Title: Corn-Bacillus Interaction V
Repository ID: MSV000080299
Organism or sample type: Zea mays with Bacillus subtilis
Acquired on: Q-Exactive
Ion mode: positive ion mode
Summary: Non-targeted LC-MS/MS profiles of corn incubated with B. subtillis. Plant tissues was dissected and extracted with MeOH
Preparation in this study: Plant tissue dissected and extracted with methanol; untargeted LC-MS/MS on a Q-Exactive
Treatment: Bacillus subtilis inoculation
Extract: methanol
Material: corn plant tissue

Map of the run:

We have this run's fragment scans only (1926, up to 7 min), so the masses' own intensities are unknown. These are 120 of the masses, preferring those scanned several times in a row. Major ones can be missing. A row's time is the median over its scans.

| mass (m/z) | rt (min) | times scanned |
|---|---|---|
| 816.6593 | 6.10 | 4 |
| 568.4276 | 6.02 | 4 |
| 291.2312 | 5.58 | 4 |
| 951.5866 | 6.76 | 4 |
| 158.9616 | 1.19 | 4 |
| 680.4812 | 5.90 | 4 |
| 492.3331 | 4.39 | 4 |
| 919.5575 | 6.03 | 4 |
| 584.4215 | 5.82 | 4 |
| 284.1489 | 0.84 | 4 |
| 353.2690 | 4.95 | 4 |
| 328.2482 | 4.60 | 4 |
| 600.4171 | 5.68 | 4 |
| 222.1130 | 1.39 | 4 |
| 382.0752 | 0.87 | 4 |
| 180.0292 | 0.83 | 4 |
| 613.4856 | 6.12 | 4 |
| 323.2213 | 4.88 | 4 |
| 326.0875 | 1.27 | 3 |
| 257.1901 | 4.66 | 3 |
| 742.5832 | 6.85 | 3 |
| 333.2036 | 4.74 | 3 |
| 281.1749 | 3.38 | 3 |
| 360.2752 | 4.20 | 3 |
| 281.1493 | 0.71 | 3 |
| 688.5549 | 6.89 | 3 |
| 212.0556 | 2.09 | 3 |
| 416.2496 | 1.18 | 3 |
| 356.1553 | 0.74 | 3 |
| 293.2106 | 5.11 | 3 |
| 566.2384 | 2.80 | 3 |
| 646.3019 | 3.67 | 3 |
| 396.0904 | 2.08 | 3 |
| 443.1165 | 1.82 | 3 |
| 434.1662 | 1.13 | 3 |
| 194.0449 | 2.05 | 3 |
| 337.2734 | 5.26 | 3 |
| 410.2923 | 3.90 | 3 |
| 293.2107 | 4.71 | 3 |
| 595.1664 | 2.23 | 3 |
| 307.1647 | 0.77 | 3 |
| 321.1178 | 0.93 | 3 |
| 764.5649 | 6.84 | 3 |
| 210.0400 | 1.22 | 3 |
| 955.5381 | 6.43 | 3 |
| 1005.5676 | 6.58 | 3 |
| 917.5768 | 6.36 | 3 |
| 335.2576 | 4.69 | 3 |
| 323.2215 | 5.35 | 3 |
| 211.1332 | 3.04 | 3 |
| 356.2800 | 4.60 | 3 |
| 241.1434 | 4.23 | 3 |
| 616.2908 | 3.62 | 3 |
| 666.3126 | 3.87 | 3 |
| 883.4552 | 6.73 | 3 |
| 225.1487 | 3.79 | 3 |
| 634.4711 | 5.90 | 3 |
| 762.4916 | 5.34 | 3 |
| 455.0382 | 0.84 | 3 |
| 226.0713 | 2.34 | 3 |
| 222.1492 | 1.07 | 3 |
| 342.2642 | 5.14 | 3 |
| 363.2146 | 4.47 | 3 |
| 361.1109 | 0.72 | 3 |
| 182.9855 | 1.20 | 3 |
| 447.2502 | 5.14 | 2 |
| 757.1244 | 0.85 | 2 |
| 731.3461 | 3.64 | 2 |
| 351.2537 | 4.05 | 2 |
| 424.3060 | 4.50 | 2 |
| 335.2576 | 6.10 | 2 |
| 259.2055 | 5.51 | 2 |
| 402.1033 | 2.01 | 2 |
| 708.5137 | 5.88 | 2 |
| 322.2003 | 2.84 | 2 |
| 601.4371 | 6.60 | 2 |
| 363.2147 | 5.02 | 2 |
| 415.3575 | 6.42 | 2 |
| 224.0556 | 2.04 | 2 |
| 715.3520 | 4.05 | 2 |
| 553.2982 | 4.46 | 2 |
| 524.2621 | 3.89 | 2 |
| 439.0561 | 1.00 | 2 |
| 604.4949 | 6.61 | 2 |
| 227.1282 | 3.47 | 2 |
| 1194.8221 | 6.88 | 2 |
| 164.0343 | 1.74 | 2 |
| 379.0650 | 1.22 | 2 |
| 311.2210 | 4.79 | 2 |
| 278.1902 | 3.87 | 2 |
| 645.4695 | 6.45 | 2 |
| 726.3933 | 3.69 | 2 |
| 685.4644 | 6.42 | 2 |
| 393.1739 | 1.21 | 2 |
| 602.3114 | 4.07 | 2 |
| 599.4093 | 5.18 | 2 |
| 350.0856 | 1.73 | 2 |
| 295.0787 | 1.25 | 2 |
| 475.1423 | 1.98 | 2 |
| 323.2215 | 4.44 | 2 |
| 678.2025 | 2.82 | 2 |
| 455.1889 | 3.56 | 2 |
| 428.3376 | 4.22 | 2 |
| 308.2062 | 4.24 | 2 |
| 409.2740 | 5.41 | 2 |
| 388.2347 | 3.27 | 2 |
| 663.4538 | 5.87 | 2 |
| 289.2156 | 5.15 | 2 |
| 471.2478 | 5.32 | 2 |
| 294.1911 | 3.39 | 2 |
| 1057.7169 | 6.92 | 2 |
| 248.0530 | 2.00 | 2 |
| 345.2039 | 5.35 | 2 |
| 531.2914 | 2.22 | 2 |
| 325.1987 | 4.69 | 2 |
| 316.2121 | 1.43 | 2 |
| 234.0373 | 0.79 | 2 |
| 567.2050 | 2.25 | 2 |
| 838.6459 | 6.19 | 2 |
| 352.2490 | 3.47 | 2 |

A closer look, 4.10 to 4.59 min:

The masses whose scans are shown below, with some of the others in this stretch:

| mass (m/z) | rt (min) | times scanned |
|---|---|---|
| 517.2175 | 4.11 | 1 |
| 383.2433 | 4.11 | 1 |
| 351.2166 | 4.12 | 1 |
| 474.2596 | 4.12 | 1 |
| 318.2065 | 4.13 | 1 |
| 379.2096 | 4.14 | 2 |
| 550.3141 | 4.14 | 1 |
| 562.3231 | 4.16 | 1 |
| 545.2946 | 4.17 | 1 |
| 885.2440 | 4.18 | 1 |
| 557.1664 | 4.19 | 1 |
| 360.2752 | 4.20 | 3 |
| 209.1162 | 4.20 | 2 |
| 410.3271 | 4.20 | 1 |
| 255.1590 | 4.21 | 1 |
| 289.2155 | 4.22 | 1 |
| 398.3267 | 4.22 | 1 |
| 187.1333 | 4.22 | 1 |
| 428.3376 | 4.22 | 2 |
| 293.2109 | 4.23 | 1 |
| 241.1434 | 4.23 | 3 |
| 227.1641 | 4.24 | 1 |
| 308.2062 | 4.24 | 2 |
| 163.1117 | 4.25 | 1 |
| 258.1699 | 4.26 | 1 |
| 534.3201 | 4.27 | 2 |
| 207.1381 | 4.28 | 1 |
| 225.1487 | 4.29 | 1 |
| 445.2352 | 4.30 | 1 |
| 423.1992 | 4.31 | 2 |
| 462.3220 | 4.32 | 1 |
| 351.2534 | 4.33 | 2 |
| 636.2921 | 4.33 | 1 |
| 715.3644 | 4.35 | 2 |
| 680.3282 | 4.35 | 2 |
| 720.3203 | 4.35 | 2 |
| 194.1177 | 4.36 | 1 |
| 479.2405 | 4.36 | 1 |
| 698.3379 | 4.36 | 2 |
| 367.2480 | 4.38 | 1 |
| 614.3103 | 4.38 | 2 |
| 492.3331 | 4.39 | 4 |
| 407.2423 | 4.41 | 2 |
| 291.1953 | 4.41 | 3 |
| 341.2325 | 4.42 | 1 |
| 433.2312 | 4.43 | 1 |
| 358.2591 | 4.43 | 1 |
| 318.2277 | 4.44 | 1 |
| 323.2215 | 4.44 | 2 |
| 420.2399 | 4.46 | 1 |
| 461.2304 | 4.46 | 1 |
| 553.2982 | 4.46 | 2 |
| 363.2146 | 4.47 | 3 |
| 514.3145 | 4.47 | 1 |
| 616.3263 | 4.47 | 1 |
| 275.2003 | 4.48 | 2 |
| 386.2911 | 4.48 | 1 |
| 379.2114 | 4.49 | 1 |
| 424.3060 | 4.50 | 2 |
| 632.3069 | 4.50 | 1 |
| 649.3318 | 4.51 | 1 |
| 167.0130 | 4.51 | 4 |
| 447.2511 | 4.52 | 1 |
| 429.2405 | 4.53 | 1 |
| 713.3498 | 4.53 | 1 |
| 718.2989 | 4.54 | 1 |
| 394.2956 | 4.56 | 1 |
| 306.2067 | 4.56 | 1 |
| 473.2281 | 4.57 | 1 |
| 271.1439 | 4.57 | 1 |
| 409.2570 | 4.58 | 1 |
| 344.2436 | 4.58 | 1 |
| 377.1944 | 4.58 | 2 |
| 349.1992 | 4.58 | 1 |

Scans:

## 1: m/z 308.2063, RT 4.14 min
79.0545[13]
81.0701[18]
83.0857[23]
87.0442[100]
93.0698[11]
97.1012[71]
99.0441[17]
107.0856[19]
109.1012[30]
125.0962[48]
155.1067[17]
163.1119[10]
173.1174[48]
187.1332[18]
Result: Ranked ion formulas (unconfirmed): C14H30NO6+, score 0.74. Top candidate: [M+NH4]+ of C14H26O6. Assuming C14H30NO6+: assigned ions: 187.1332 C10H19O3+, 173.1174 C9H17O3+, 163.1119 C11H15O+, 155.1067 C9H15O2+, 125.0962 C8H13O+, 109.1012 C8H13+, 107.0856 C8H11+, 99.0441 C5H7O2+, 97.1012 C7H13+, 93.0698 C7H9+, 87.0442 C4H7O2+, 83.0857 C6H11+, 81.0701 C6H9+, 79.0545 C6H7+. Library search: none.

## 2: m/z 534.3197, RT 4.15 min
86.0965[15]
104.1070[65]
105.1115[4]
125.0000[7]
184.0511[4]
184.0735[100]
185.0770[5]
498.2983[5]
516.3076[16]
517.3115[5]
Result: Likely the lipid PC 18:2 (C26H48NO8P, [M+H]+). Estimated probability 0.87.
Annotated peaks: 516.3076 C26H47NO7P+ loss of H2O | 498.2983 C26H45NO6P+ loss of 2 H2O | 184.0735 C5H15NO4P+ | 125.0000 C2H6O4P+ | 104.1070 C5H14NO+ | 86.0965 C5H12N+

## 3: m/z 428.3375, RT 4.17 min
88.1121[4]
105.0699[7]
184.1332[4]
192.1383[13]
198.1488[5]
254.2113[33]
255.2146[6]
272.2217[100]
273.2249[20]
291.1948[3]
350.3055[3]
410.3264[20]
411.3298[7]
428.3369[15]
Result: Best ion formula, uncertain: C24H46NO5+. This scan alone may not settle the call. Estimated probability 0.84.
Annotated peaks: 428.3369 C24H46NO5+ precursor | 410.3264 C24H44NO4+ loss of H2O | 272.2217 C15H30NO3+ loss of C9H16O2 | 254.2113 C15H28NO2+ loss of C9H18O3 | 198.1488 C11H20NO2+ | 192.1383 C12H18NO+ | 184.1332 C10H18NO2+ | 105.0699 C8H9+

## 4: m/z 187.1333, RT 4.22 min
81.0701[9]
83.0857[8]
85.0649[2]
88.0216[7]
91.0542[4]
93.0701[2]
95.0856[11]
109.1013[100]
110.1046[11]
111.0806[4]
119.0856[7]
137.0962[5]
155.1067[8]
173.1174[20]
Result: C10H19O3+; most likely C10H18O3 as [M+H]+. No structure assigned. Estimated probability 0.97. Likely class: Fatty Acyls.
Annotated peaks: 173.1174 C9H17O3+ loss of CH2 | 155.1067 C9H15O2+ loss of CH4O | 137.0962 C9H13O+ | 119.0856 C9H11+ | 109.1013 C8H13+ loss of C2H6O3 | 95.0856 C7H11+ loss of C3H8O3 | 83.0857 C6H11+ loss of C4H8O3 | 81.0701 C6H9+ loss of C4H10O3
Structure candidates for C10H18O3 [M+H]+, most likely first: 0.29 Methyl 9-oxononanoate, COC(=O)CCCCCCCC=O | 0.71 something else

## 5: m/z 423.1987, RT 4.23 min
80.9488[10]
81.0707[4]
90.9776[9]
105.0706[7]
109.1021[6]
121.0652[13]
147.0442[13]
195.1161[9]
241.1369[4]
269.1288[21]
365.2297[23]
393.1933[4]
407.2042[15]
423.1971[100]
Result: Best ion formula, uncertain: C20H32NaO8+.

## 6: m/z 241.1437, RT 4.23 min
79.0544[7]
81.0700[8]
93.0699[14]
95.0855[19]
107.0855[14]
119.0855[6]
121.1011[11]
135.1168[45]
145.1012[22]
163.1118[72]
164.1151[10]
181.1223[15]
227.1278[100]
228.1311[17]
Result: C13H21O4+; most likely C13H20O4 as [M+H]+. No structure assigned. Estimated probability 0.99.
Annotated peaks: 227.1278 C12H19O4+ loss of CH2 | 181.1223 C11H17O2+ loss of C2H4O2 | 163.1118 C11H15O+ loss of C2H6O3 | 145.1012 C11H13+ | 135.1168 C10H15+ loss of C3H6O4 | 119.0855 C9H11+ loss of C4H10O4 | 107.0855 C8H11+ loss of C5H10O4 | 95.0855 C7H11+ loss of C6H10O4 | 93.0699 C7H9+ loss of C6H12O4 | 81.0700 C6H9+ loss of C7H12O4 | 79.0544 C6H7+ loss of C7H14O4

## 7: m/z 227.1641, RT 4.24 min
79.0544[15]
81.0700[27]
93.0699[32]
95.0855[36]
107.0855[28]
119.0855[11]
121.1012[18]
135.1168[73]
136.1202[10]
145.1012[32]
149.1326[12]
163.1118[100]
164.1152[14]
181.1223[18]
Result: Tentatively the lipid FA 11:2;O ethyl ester (C13H22O3, [M+H]+). Estimated probability 0.54.
Annotated peaks: 181.1223 C11H17O2+ loss of C2H6O | 163.1118 C11H15O+ | 149.1326 C11H17+ loss of C2H6O3 | 145.1012 C11H13+ | 135.1168 C10H15+ loss of C3H8O3 | 119.0855 C9H11+ | 107.0855 C8H11+ loss of C5H12O3 | 95.0855 C7H11+ loss of C6H12O3 | 93.0699 C7H9+ loss of C6H14O3 | 81.0700 C6H9+ loss of C7H14O3 | 79.0544 C6H7+ loss of C7H16O3

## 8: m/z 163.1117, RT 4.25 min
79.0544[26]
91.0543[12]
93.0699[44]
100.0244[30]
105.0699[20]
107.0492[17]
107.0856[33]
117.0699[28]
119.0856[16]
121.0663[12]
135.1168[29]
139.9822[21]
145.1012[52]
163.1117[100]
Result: Composition C11H15O+; not identified further. Estimated probability 0.98.
Annotated peaks: 163.1117 C11H15O+ precursor | 145.1012 C11H13+ loss of H2O | 135.1168 C10H15+ loss of CO | 119.0856 C9H11+ loss of C2H4O | 117.0699 C9H9+ loss of C2H6O | 107.0856 C8H11+ loss of C3H4O | 107.0492 C7H7O+ loss of C4H8 | 105.0699 C8H9+ loss of C3H6O | 93.0699 C7H9+ loss of C4H6O | 91.0543 C7H7+ loss of C4H8O | 79.0544 C6H7+ loss of C5H8O

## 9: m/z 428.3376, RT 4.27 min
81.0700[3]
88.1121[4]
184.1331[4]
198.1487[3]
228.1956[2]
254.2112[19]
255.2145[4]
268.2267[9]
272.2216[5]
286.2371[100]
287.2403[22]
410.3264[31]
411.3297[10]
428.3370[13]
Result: Best ion formula, uncertain: C24H46NO5+. Estimated probability 0.51.
Annotated peaks: 428.3370 C24H46NO5+ precursor | 410.3264 C24H44NO4+ loss of H2O | 286.2371 C16H32NO3+ loss of C8H14O2 | 272.2216 C15H30NO3+ loss of C9H16O2 | 268.2267 C16H30NO2+ loss of C8H16O3 | 254.2112 C15H28NO2+ loss of C9H18O3

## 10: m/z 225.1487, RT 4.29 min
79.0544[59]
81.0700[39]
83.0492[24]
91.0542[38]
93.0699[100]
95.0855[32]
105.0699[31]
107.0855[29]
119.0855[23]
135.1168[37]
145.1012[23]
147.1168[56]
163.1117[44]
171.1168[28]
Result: Composition C13H21O3+; not identified further. Estimated probability 0.99.
Annotated peaks: 171.1168 C13H15+ loss of 3 H2O | 163.1117 C11H15O+ loss of C2H6O2 | 147.1168 C11H15+ loss of C2H6O3 | 145.1012 C11H13+ | 135.1168 C10H15+ loss of C3H6O3 | 119.0855 C9H11+ loss of C4H10O3 | 107.0855 C8H11+ loss of C5H10O3 | 105.0699 C8H9+ loss of C5H12O3 | 95.0855 C7H11+ loss of C6H10O3 | 93.0699 C7H9+ loss of C6H12O3 | 91.0542 C7H7+ loss of C6H14O3 | 83.0492 C5H7O+ loss of C8H14O2 | 81.0700 C6H9+ loss of C7H12O3 | 79.0544 C6H7+ loss of C7H14O3

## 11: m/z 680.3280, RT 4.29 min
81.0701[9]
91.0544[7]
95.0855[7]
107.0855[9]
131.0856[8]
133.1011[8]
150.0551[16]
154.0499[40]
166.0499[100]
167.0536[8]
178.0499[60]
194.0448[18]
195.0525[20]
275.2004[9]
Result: Small ions: 131.0856 C10H11+, 107.0855 C8H11+, 95.0855 C7H11+, 91.0544 C7H7+, 81.0701 C6H9+. Ranked ion formulas (unconfirmed): C34H50NO13+, score 0.34. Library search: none.

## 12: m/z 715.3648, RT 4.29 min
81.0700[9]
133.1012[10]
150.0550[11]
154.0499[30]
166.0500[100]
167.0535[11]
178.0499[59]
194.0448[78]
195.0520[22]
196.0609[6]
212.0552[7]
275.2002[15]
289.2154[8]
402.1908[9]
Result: Small ions: 81.0700 C6H9+. Ranked ion formulas (unconfirmed): C34H55N2O14+, score 0.11. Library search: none.

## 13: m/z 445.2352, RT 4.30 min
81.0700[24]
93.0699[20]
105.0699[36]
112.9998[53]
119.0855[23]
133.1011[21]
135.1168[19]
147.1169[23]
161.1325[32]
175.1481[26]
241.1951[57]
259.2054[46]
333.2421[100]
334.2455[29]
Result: C22H38O7P+; most likely C22H37O7P as [M+H]+. No structure assigned. Estimated probability 0.85.
Annotated peaks: 333.2421 C21H33O3+ loss of CH5O4P | 259.2054 C18H27O+ loss of C4H11O6P | 241.1951 C18H25+ | 175.1481 C13H19+ | 161.1325 C12H17+ | 147.1169 C11H15+ | 135.1168 C10H15+ | 119.0855 C9H11+ | 112.9998 CH6O4P+ | 105.0699 C8H9+ | 93.0699 C7H9+ | 81.0700 C6H9+
Structure candidates for C22H37O7P [M+H]+, most likely first: 0.08 CCC=CCC=CCC=CCC=CCCCCC(=O)OCC(O)COP(=O)(O)OC (in silico) | 0.03 CCC=CCC=CCC=CCC=CCCCCC(=O)OC(CO)COP(=O)(O)OC (in silico) | 0.89 something else

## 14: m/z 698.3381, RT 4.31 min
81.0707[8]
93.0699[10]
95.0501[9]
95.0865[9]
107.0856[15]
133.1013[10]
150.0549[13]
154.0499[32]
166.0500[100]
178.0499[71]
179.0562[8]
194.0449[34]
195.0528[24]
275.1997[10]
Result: Small ions: 107.0856 C8H11+, 95.0865 C7H11+, 95.0501 C6H7O+, 93.0699 C7H9+, 81.0707 C6H9+. No confident formula. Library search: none.

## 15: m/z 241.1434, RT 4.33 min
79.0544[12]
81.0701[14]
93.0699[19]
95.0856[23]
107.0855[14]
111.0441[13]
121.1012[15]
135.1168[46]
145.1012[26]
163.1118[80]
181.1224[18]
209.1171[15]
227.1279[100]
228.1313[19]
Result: C13H21O4+; most likely C13H20O4 as [M+H]+. No structure assigned. Estimated probability 0.98.
Annotated peaks: 227.1279 C12H19O4+ loss of CH2 | 209.1171 C12H17O3+ loss of CH4O | 181.1224 C11H17O2+ loss of C2H4O2 | 163.1118 C11H15O+ loss of C2H6O3 | 145.1012 C11H13+ | 135.1168 C10H15+ loss of C3H6O4 | 111.0441 C6H7O2+ loss of C7H14O2 | 107.0855 C8H11+ loss of C5H10O4 | 95.0856 C7H11+ loss of C6H10O4 | 93.0699 C7H9+ loss of C6H12O4 | 81.0701 C6H9+ loss of C7H12O4 | 79.0544 C6H7+ loss of C7H14O4

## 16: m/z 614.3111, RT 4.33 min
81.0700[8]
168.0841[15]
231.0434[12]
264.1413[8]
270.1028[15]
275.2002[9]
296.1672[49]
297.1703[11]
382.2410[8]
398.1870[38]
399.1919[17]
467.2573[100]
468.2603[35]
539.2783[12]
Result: C29H48N3O9S+; most likely C29H47N3O9S as [M+H]+. No structure assigned. Estimated probability 0.81. Likely class: Carboxylic acids and derivatives. Another ion of the same compound would help confirm this.
Annotated peaks: 539.2783 C27H43N2O7S+ loss of C2H5NO2 | 467.2573 C24H39N2O5S+ loss of C5H9NO4 | 398.1870 C19H30N2O5S+• | 382.2410 C21H36NO3S+ | 296.1672 C16H26NO2S+ | 275.2002 C18H27O2+ | 270.1028 C18H12N3+ | 264.1413 C15H22NOS+ | 168.0841 C9H14NS+ | 81.0700 C6H9+

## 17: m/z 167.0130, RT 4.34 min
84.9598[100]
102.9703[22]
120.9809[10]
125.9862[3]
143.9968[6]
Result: Reads as inorganic or metal-containing ion. Estimated probability 0.80.

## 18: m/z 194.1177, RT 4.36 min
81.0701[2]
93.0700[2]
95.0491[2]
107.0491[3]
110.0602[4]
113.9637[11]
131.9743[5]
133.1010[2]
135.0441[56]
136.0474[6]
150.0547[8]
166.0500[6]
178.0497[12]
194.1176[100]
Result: C11H16NO2+; most likely C11H15NO2 as [M+H]+. No structure assigned. Estimated probability 0.73.
Annotated peaks: 194.1176 C11H16NO2+ precursor | 150.0547 C8H8NO2+ loss of C3H8 | 135.0441 C8H7O2+ loss of C3H9N | 110.0602 C6H8NO+ loss of C5H8O | 107.0491 C7H7O+ loss of C4H9NO | 81.0701 C6H9+ loss of C5H7NO2

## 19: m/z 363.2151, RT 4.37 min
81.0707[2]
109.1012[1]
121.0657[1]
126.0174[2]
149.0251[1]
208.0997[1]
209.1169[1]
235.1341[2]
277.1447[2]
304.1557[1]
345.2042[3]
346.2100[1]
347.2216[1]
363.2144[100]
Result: Mass differences fit H2O to 345.2042. Small ions: 121.0657 C8H9O+, 109.1012 C8H13+, 81.0707 C6H9+. No confident formula. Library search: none.

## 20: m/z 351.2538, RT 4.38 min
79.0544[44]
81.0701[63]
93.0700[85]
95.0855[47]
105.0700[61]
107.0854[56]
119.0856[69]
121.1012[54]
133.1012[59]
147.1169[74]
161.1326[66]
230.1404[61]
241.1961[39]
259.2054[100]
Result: C21H35O4+; most likely C21H34O4 as [M+H]+. No structure assigned. Estimated probability 0.91.
Annotated peaks: 259.2054 C18H27O+ loss of C3H8O3 | 241.1961 C18H25+ | 161.1326 C12H17+ loss of C9H18O4 | 147.1169 C11H15+ | 119.0856 C9H11+ | 107.0854 C8H11+ | 105.0700 C8H9+ | 95.0855 C7H11+ | 93.0700 C7H9+ | 81.0701 C6H9+ | 79.0544 C6H7+

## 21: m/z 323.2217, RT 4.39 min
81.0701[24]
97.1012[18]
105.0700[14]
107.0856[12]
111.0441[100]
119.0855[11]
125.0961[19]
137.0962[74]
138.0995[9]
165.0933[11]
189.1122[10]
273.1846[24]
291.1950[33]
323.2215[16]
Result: Composition C19H31O4+; not identified further. Estimated probability 0.98.
Annotated peaks: 323.2215 C19H31O4+ precursor | 291.1950 C18H27O3+ loss of CH4O | 273.1846 C18H25O2+ | 189.1122 C9H17O4+ loss of C10H14 | 137.0962 C9H13O+ loss of C10H18O3 | 125.0961 C8H13O+ loss of C11H18O3 | 119.0855 C9H11+ | 111.0441 C6H7O2+ | 107.0856 C8H11+ | 105.0700 C8H9+ | 97.1012 C7H13+ | 81.0701 C6H9+

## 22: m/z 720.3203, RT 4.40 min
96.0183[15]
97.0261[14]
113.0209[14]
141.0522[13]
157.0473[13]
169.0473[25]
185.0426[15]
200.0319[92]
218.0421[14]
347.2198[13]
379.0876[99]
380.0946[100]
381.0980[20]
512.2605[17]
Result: Small ions: 96.0183 C3H2N3O+. Ranked ion formulas (unconfirmed): C34H51NNaO14+, score 0.14. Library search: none.

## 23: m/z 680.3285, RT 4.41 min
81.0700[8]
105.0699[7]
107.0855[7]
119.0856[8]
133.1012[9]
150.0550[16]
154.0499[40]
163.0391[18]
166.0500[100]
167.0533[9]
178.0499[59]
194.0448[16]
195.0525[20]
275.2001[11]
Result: Small ions: 119.0856 C9H11+, 107.0855 C8H11+, 105.0699 C8H9+, 81.0700 C6H9+. Ranked ion formulas (unconfirmed): C34H50NO13+, score 0.32. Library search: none.

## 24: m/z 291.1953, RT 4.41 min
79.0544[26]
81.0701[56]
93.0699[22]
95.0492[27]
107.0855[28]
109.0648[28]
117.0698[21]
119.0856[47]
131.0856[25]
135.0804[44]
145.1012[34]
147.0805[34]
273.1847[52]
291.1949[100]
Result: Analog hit: FA 18:2;O3 | [M+H-2H2O]+ | delta -2.0157 | -H2. Ion formula C18H27O3+. Treat the relationship as a lead only.
Annotated peaks: 291.1949 C18H27O3+ precursor | 273.1847 C18H25O2+ loss of H2O | 147.0805 C10H11O+ loss of C8H16O2 | 145.1012 C11H13+ loss of C7H14O3 | 135.0804 C9H11O+ loss of C9H16O2 | 131.0856 C10H11+ loss of C8H16O3 | 119.0856 C9H11+ loss of C9H16O3 | 117.0698 C9H9+ loss of C9H18O3 | 109.0648 C7H9O+ loss of C11H18O2 | 107.0855 C8H11+ loss of C10H16O3 | 95.0492 C6H7O+ loss of C12H20O2 | 93.0699 C7H9+ loss of C11H18O3 | 81.0701 C6H9+ | 79.0544 C6H7+

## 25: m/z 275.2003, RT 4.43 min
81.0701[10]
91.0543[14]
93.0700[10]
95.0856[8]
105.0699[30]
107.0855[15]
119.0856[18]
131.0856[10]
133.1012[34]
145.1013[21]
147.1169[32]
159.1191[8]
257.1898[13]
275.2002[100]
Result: Composition C18H27O2+; not identified further. Estimated probability 1.00. Likely class: Fatty Acyls.
Annotated peaks: 275.2002 C18H27O2+ precursor | 257.1898 C18H25O+ loss of H2O | 147.1169 C11H15+ loss of C7H12O2 | 145.1013 C11H13+ loss of C7H14O2 | 131.0856 C10H11+ loss of C8H16O2 | 119.0856 C9H11+ loss of C9H16O2 | 107.0855 C8H11+ loss of C10H16O2 | 105.0699 C8H9+ loss of C10H18O2 | 95.0856 C7H11+ loss of C11H16O2 | 93.0700 C7H9+ loss of C11H18O2 | 91.0543 C7H7+ loss of C11H20O2 | 81.0701 C6H9+ loss of C12H18O2

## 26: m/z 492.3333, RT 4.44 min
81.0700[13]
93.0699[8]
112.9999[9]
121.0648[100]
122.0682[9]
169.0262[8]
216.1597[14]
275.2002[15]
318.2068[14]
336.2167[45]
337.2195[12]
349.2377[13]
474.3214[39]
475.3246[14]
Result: Best ion formula, uncertain: C28H46NO6+. This scan alone may not settle the call. Estimated probability 0.64.
Annotated peaks: 474.3214 C28H44NO5+ loss of H2O | 349.2377 C21H33O4+ loss of C7H13NO2 | 336.2167 C19H30NO4+ loss of C9H16O2 | 318.2068 C19H28NO3+ loss of C9H18O3 | 275.2002 C18H27O2+ | 216.1597 C11H22NO3+ | 121.0648 C8H9O+ | 93.0699 C7H9+ | 81.0700 C6H9+

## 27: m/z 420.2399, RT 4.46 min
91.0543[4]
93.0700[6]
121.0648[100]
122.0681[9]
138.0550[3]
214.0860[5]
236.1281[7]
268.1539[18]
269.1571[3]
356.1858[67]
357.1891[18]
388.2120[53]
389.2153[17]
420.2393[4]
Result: Mass differences fit CH4O to 388.2120. Small ions: 93.0700 C7H9+. No confident formula. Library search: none.

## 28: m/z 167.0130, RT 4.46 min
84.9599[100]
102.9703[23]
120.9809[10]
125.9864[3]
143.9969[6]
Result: Reads as inorganic or metal-containing ion. Estimated probability 0.80.

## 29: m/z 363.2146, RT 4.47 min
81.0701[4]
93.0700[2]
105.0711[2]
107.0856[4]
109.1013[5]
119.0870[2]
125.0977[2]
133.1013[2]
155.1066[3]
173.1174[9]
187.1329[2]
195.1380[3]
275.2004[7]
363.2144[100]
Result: C19H32NaO5+; most likely C19H32O5 as [M+Na]+. No structure assigned. This scan alone may not settle the call. Estimated probability 0.81.
Annotated peaks: 363.2144 C19H32NaO5+ precursor | 275.2004 C18H27O2+ | 195.1380 C12H19O2+ loss of C7H13NaO3 | 187.1329 C10H19O3+ loss of C9H13NaO2 | 173.1174 C9H17O3+ loss of C10H15NaO2 | 155.1066 C9H15O2+ | 109.1013 C8H13+ | 107.0856 C8H11+ | 93.0700 C7H9+ | 81.0701 C6H9+

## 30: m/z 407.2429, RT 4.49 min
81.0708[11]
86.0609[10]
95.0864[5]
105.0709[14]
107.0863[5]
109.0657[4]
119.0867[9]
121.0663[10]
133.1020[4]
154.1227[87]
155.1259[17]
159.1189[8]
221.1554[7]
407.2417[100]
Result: Best ion formula, uncertain: C21H36NaO6+. This scan alone may not settle the call.

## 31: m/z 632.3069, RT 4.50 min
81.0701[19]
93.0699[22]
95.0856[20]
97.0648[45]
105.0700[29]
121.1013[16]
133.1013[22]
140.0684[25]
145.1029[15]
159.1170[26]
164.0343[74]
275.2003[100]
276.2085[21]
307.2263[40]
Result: Small ions: 159.1170 C12H15+, 105.0700 C8H9+, 95.0856 C7H11+, 93.0699 C7H9+, 81.0701 C6H9+. No confident formula. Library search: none.

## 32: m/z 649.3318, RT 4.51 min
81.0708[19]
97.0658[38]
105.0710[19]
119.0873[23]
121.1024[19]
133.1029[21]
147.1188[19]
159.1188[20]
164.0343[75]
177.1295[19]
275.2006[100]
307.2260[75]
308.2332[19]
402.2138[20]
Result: Small ions: 97.0658 C6H9O+, 81.0708 C6H9+. No confident formula. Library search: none.

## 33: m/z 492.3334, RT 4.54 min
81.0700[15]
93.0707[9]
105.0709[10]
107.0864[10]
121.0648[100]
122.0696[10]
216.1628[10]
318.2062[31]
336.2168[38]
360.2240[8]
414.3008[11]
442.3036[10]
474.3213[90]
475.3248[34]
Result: Best ion formula, uncertain: C28H46NO6+. This scan alone may not settle the call. Estimated probability 0.82.
Annotated peaks: 474.3213 C28H44NO5+ loss of H2O | 414.3008 C26H40NO3+ loss of C2H6O3 | 336.2168 C19H30NO4+ loss of C9H16O2 | 318.2062 C19H28NO3+ loss of C9H18O3 | 121.0648 C8H9O+ | 107.0864 C8H11+ | 93.0707 C7H9+ | 81.0700 C6H9+

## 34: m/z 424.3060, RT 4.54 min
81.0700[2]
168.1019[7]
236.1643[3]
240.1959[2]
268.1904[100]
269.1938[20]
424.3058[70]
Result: Ranked ion formulas (unconfirmed): C24H42NO5+, score 0.68. Assuming C24H42NO5+: fragments: 268.1904 C15H26NO3+, 168.1019 C9H14NO2+. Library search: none.

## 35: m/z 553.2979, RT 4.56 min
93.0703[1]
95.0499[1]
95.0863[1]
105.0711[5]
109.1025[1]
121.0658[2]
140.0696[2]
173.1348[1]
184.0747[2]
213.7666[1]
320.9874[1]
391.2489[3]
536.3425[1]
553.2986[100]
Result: Small ions: 121.0658 C8H9O+, 95.0863 C7H11+, 95.0499 C6H7O+, 93.0703 C7H9+. No confident formula. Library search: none.

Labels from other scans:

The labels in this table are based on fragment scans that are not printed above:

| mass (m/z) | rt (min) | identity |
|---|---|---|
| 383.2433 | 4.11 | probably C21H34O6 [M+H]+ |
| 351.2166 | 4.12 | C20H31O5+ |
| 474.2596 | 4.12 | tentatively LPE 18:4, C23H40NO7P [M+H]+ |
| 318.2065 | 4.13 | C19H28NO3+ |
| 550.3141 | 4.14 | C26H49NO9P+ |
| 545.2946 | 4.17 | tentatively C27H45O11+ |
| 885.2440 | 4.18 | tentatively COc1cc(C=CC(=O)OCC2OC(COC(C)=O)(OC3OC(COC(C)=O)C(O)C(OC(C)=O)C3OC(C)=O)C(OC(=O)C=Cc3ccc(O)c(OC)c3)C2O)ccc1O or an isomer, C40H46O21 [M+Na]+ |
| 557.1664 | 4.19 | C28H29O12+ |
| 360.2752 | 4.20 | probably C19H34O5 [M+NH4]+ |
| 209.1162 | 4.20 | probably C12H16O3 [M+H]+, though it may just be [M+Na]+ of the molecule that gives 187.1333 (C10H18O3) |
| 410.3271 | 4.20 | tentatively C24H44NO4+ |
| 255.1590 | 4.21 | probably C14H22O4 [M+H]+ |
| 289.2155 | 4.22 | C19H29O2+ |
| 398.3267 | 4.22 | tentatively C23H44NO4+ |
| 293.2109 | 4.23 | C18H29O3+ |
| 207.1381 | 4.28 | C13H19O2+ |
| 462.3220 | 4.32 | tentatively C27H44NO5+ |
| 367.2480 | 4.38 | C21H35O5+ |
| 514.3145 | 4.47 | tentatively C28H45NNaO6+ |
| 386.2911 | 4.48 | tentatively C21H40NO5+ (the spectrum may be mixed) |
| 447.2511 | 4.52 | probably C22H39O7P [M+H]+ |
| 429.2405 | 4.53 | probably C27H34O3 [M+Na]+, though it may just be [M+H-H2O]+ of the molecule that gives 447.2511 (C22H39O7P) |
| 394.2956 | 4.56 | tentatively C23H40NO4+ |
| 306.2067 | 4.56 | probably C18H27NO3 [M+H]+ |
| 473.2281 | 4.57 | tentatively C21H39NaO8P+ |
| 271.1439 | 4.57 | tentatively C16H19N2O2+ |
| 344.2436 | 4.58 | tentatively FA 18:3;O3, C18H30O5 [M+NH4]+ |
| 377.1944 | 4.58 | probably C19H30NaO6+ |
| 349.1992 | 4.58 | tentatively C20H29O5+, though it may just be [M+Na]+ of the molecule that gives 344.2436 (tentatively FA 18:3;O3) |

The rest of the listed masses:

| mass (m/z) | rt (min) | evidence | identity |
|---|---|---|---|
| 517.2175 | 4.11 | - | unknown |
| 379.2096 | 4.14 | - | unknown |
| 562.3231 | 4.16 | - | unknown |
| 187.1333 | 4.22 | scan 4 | probably C10H18O3 [M+H]+ |
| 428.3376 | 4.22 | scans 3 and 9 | tentatively C24H46NO5+ |
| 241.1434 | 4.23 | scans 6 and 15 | probably C13H20O4 [M+H]+ |
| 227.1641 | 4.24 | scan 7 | tentatively FA 11:2;O ethyl ester, C13H22O3 [M+H]+ |
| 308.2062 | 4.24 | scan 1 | unknown |
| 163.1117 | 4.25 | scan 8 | C11H15O+ |
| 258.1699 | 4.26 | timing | probably [M+NH4]+ of the molecule that gives 241.1434 (C13H20O4) |
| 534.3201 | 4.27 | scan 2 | likely PC 18:2, C26H48NO8P [M+H]+ |
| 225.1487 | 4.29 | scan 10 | C13H21O3+ |
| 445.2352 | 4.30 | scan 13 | probably C22H37O7P [M+H]+ |
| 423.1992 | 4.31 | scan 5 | tentatively C20H32NaO8+ |
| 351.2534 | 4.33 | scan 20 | probably C21H34O4 [M+H]+ |
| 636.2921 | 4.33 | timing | probably [M+Na]+ of the molecule that gives 614.3103 (C29H47N3O9S) |
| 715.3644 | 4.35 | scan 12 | unknown |
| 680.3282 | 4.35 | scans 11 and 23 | unknown |
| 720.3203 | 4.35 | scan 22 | unknown |
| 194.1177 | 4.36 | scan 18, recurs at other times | probably C11H15NO2 [M+H]+ (perhaps background, or a peak's tail) |
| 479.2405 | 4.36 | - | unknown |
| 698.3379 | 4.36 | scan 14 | unknown |
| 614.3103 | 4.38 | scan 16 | probably C29H47N3O9S [M+H]+ |
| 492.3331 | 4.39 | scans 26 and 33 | tentatively C28H46NO6+ |
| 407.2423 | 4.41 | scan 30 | tentatively C21H36NaO6+ |
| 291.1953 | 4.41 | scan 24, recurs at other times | C18H27O3+ (perhaps background, or a peak's tail) |
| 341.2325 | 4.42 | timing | probably [M+H]+ of the molecule that gives 363.2146 (C19H32O5) |
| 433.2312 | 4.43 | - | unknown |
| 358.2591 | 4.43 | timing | probably [M+NH4]+ of the molecule that gives 363.2146 (C19H32O5) |
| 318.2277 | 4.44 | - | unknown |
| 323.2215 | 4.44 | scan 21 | C19H31O4+ |
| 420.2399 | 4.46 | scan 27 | unknown |
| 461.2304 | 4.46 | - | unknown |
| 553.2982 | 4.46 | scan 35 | unknown |
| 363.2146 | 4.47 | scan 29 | probably C19H32O5 [M+Na]+ |
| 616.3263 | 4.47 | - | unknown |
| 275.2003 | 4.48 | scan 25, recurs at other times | C18H27O2+ (perhaps background, or a peak's tail) |
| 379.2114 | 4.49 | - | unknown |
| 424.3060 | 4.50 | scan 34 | unknown |
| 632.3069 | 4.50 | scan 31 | unknown |
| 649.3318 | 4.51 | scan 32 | unknown |
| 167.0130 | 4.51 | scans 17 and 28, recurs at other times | probably an inorganic or metal-containing ion (perhaps background, or a peak's tail) |
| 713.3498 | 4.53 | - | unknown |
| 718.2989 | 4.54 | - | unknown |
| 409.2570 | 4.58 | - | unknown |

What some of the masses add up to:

- At 4.23 min, 2 masses probably come from one molecule, C13H20O4: 241.1434 [M+H]+ and 258.1699 [M+NH4]+.
- At 4.38 min, 2 masses probably come from one molecule, C29H47N3O9S: 614.3103 [M+H]+ and 636.2921 [M+Na]+.
- At 4.47 min, 3 masses probably come from one molecule, C19H32O5: 363.2146 [M+Na]+, 341.2325 [M+H]+ and 358.2591 [M+NH4]+.